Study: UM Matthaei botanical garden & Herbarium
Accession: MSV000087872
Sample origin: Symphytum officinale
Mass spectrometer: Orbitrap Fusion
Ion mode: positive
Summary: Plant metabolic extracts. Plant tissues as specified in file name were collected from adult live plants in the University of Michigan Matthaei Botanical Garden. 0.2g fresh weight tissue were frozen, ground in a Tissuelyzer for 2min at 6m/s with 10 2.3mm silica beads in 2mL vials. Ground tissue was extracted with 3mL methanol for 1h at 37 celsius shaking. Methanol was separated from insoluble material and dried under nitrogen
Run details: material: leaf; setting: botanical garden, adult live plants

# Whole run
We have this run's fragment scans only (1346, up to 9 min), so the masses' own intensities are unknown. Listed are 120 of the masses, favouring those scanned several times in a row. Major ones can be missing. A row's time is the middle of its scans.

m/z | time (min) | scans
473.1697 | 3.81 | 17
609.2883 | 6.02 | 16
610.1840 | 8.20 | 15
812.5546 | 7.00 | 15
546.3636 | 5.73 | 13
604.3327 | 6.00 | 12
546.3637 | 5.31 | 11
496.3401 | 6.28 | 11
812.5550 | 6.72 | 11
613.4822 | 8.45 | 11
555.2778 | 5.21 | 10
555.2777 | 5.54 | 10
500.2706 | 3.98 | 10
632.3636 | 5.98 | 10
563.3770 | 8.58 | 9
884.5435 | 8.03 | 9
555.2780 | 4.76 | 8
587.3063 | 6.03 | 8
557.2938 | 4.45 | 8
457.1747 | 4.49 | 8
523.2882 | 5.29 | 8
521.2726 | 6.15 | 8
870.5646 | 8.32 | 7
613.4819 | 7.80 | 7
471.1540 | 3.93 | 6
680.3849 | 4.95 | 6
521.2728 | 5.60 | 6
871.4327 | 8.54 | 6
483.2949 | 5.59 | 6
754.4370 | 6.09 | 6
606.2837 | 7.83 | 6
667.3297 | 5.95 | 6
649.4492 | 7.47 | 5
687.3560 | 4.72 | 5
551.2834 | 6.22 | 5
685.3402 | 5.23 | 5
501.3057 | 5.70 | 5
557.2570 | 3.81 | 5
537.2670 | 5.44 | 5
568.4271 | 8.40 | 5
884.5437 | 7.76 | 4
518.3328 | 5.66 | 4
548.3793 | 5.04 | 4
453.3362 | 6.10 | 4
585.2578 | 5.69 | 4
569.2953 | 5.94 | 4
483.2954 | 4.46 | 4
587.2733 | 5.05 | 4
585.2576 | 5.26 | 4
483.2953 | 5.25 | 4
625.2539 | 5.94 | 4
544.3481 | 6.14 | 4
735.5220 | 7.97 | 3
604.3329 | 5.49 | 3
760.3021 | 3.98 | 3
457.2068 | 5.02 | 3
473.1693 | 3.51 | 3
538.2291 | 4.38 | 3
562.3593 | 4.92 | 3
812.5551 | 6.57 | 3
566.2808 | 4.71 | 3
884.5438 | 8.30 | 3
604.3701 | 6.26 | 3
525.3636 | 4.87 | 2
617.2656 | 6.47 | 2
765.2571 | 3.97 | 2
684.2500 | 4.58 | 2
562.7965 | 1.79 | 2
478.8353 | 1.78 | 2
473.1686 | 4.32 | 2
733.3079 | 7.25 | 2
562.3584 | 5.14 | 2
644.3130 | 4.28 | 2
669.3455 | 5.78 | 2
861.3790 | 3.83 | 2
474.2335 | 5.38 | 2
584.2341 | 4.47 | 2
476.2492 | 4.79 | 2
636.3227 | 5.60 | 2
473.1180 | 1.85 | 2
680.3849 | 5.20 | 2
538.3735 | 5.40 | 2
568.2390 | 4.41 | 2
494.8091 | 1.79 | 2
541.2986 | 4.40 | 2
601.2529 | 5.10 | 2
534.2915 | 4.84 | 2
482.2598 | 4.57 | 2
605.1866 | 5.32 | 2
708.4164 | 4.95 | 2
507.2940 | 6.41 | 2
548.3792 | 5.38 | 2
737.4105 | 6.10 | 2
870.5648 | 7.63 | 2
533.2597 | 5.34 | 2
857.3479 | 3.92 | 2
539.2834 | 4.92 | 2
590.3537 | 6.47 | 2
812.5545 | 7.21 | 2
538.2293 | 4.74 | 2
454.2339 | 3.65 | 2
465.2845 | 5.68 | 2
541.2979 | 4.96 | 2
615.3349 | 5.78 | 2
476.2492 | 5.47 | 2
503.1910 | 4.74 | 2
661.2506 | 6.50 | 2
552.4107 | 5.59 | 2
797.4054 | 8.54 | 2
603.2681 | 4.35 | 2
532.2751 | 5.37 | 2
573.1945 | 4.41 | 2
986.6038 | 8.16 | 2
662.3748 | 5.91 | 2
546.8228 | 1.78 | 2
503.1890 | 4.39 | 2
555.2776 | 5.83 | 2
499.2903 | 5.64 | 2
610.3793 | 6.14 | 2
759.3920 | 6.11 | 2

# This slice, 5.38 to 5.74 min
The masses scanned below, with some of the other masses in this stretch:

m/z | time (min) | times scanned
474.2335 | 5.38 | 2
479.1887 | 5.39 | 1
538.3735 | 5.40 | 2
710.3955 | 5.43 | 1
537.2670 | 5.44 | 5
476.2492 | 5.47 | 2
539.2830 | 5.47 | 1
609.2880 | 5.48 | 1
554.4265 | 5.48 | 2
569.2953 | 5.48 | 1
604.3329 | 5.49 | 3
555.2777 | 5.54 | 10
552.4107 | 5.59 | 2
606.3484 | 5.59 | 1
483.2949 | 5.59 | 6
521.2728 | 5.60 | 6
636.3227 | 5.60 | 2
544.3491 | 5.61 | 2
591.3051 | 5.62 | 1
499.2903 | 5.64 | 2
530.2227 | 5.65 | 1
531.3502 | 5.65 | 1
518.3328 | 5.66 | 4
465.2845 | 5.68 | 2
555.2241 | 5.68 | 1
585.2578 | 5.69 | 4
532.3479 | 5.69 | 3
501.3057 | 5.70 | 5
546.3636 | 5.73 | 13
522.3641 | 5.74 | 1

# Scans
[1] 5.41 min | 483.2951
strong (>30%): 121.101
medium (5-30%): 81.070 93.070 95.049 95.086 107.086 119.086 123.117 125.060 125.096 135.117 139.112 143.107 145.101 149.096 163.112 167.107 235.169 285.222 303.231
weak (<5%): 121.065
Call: Precursor loses C6H12O6 to 303.231. Assigned ions: 123.117 C9H15+, 121.101 C9H13+. Best ion formula, uncertain: C26H43O8+. Confidence 0.81.

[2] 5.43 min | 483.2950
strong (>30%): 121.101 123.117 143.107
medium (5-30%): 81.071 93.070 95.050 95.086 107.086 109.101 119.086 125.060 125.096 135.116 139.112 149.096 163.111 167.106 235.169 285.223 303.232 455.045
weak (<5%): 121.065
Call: Precursor loses C6H12O6 to 303.232. Fragments: 123.117 C9H15+, 121.101 C9H13+. Best ion formula, uncertain: C26H43O8+. Confidence 0.81.

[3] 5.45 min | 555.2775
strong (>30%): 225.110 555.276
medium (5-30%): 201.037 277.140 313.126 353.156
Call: Assigned ions: 313.126 C13H22NaO7+, 277.140 C14H22NaO4+, 225.110 C10H18NaO4+. Likely formula C26H44O11 ([M+Na]+, ion C26H44NaO11+). Confidence 0.96.

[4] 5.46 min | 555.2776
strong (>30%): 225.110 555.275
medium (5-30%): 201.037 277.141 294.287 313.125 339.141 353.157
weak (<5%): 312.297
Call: Assigned ions: 353.157 C16H26NaO7+, 313.125 C13H22NaO7+, 225.110 C10H18NaO4+. Likely formula C26H44O11 ([M+Na]+, ion C26H44NaO11+). Confidence 0.95.

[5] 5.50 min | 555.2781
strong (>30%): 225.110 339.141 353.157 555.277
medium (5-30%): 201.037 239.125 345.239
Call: Assigned ions: 353.157 C16H26NaO7+, 339.141 C15H24NaO7+, 225.110 C10H18NaO4+. Likely formula C26H44O11 ([M+Na]+, ion C26H44NaO11+). Confidence 0.96.

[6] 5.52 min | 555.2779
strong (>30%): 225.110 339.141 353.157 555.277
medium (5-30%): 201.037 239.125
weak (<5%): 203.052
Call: Assigned product ions: 353.157 C16H26NaO7+, 339.141 C15H24NaO7+, 225.110 C10H18NaO4+. Likely formula C26H44O11 ([M+Na]+, ion C26H44NaO11+). Confidence 0.95.

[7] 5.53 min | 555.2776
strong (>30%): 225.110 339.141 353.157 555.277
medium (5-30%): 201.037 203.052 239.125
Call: Fragments: 353.157 C16H26NaO7+, 339.141 C15H24NaO7+, 225.110 C10H18NaO4+. Likely formula C26H44O11 ([M+Na]+, ion C26H44NaO11+). Confidence 0.96.

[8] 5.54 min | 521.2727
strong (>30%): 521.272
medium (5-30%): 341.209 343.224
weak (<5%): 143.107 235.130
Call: Precursor loses C6H12O6 to 341.209. Assigned ions: 343.224 C20H32NaO3+, 341.209 C20H30NaO3+. Best ion formula, uncertain: C26H42NaO9+. Confidence 0.80.

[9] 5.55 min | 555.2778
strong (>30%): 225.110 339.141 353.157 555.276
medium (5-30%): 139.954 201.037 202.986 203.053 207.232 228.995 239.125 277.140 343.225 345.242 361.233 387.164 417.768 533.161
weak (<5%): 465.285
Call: Likely formula C26H44O11 ([M+Na]+, ion C26H44NaO11+). Confidence 0.93.

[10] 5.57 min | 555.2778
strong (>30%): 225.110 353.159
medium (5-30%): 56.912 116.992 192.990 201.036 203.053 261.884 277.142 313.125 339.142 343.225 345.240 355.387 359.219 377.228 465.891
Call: Likely formula C26H44O11 ([M+Na]+, ion C26H44NaO11+). Confidence 0.94.

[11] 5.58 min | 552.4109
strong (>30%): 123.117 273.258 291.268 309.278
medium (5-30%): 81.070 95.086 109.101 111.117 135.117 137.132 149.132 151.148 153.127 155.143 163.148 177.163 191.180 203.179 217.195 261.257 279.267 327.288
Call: Small ions: 163.148 C12H19+, 149.132 C11H17+, 137.132 C10H17+, 123.117 C9H15+, 109.101 C8H13+.

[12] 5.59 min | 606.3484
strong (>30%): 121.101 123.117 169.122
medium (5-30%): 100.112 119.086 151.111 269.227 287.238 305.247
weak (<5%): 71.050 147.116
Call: Composition C29H52NO12+; not identified further. A better scan would help confirm this. Confidence 0.97.

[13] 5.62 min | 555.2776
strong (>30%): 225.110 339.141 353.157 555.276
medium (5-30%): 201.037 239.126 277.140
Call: Fragment formulas: 353.157 C16H26NaO7+, 339.141 C15H24NaO7+, 225.110 C10H18NaO4+. Likely formula C26H44O11 ([M+Na]+, ion C26H44NaO11+). Confidence 0.96.

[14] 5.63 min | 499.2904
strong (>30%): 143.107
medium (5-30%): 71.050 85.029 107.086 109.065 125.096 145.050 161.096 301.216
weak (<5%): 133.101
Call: Best ion formula, uncertain: C26H43O9+. A better scan would help confirm this. Confidence 0.78.

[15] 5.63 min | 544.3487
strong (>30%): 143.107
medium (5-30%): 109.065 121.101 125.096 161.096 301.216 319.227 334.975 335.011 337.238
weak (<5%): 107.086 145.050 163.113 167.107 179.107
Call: Ranked ion formulas (unconfirmed): C28H50NO9+ 0.64. Assuming C28H50NO9+: fragment formulas: 337.238 C20H33O4+, 319.227 C20H31O3+, 143.107 C8H15O2+.

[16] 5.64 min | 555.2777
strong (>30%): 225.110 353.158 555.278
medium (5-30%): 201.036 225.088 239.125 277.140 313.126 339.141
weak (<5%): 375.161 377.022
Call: Assigned ions: 353.158 C16H26NaO7+, 339.141 C15H24NaO7+, 225.110 C10H18NaO4+. Likely formula C26H44O11 ([M+Na]+, ion C26H44NaO11+). Confidence 0.96.

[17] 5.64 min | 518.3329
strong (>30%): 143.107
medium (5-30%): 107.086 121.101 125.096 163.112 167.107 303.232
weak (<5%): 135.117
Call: Fragments: 163.112 C11H15O+, 143.107 C8H15O2+, 125.096 C8H13O+, 121.101 C9H13+. Likely formula C26H44O9 ([M+NH4]+, ion C26H48NO9+). Confidence 0.95.

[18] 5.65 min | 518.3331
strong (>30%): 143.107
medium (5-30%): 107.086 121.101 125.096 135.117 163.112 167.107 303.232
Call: Fragments: 143.107 C8H15O2+, 121.101 C9H13+. Likely formula C26H44O9 ([M+NH4]+, ion C26H48NO9+). Confidence 0.95.

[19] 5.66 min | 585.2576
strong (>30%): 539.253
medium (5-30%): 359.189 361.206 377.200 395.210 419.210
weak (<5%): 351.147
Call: Precursor loses CH2O2 to 539.253. Ranked ion formulas (unconfirmed): C32H38N2NaO7+ 0.20.

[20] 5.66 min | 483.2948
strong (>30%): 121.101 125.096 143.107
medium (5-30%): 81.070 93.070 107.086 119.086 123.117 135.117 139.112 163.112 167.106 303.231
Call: Elutes with scan 17, and together they fit one molecule, C26H44O9, as [M+NH4]+ there and [M+H-H2O]+ here. The ion is then C26H43O8+.

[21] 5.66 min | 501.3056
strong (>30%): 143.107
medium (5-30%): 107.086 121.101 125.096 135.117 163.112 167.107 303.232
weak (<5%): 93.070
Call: Comes out with scan 17, and together they fit one molecule, C26H44O9, as [M+NH4]+ there and [M+H]+ here. The ion is then C26H45O9+.

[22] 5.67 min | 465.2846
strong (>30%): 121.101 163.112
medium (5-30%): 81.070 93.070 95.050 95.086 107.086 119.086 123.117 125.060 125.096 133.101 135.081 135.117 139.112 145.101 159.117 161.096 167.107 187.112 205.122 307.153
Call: Assigned ions: 163.112 C11H15O+, 121.101 C9H13+. Composition C26H41O7+; not identified further. Confidence 0.99.

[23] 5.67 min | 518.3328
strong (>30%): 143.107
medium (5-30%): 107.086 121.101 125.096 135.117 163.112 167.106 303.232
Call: Assigned ions: 143.107 C8H15O2+, 121.101 C9H13+. Likely formula C26H44O9 ([M+NH4]+, ion C26H48NO9+). Confidence 0.95.

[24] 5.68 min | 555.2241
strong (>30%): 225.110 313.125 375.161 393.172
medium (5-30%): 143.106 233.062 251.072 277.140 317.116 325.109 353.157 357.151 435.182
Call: Precursor loses C6H10O5 to 393.172, C6H12O6 to 375.161.

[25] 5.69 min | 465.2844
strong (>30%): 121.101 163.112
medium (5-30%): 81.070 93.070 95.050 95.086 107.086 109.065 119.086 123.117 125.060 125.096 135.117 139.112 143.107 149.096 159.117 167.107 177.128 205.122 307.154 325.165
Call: Peaks explained: 163.112 C11H15O+, 125.096 C8H13O+, 123.117 C9H15+, 121.101 C9H13+. Composition C26H41O7+; not identified further. Confidence 0.99.

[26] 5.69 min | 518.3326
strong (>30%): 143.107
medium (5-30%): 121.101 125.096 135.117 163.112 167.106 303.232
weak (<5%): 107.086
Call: Fragment formulas: 167.106 C10H15O2+, 163.112 C11H15O+, 143.107 C8H15O2+, 135.117 C10H15+, 125.096 C8H13O+, 121.101 C9H13+. Likely formula C26H44O9 ([M+NH4]+, ion C26H48NO9+). Confidence 0.95.

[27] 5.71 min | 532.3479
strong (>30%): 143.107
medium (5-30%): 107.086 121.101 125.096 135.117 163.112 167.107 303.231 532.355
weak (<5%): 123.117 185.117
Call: Small ions: 135.117 C10H15+, 125.096 C8H13O+, 121.101 C9H13+, 107.086 C8H11+.

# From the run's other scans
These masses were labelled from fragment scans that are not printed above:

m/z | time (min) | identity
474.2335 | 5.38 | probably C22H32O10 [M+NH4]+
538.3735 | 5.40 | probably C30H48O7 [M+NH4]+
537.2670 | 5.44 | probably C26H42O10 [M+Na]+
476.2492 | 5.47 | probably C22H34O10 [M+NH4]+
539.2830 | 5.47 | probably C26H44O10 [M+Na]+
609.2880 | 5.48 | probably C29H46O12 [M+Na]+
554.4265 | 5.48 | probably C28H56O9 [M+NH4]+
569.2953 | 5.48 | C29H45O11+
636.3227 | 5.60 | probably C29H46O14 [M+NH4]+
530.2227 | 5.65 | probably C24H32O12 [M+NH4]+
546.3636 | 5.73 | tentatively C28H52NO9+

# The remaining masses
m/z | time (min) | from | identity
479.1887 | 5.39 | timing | probably [M+Na]+ of the molecule that gives 474.2335 (C22H32O10)
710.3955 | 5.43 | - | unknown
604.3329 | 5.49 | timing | probably [M+NH4]+ of the molecule that gives 609.2880 (C29H46O12)
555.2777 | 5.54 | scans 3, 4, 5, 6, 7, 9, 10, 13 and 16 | probably C26H44O11 [M+Na]+
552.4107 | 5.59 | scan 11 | unknown
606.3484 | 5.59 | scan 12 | probably C29H52NO12+
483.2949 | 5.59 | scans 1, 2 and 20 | tentatively C26H43O8+
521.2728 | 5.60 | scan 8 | tentatively C26H42NaO9+
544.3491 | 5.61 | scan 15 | unknown
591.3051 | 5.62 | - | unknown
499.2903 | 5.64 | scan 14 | tentatively C26H43O9+
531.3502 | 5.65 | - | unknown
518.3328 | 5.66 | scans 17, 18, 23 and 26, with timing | probably [M+NH4]+ of the molecule that gives 501.3057 (C26H44O9)
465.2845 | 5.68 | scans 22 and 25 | C26H41O7+
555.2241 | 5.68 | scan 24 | unknown
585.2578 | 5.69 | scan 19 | unknown
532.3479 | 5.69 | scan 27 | unknown
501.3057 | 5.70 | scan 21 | probably C26H44O9 [M+H]+
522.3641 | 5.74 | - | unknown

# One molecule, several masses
- At 5.38 min, 2 masses probably come from one molecule, C22H32O10: 474.2335 [M+NH4]+ and 479.1887 [M+Na]+.
- At 5.48 min, 2 masses probably come from one molecule, C29H46O12: 609.2880 [M+Na]+ and 604.3329 [M+NH4]+.
- At 5.70 min, 2 masses probably come from one molecule, C26H44O9: 501.3057 [M+H]+ and 518.3328 [M+NH4]+.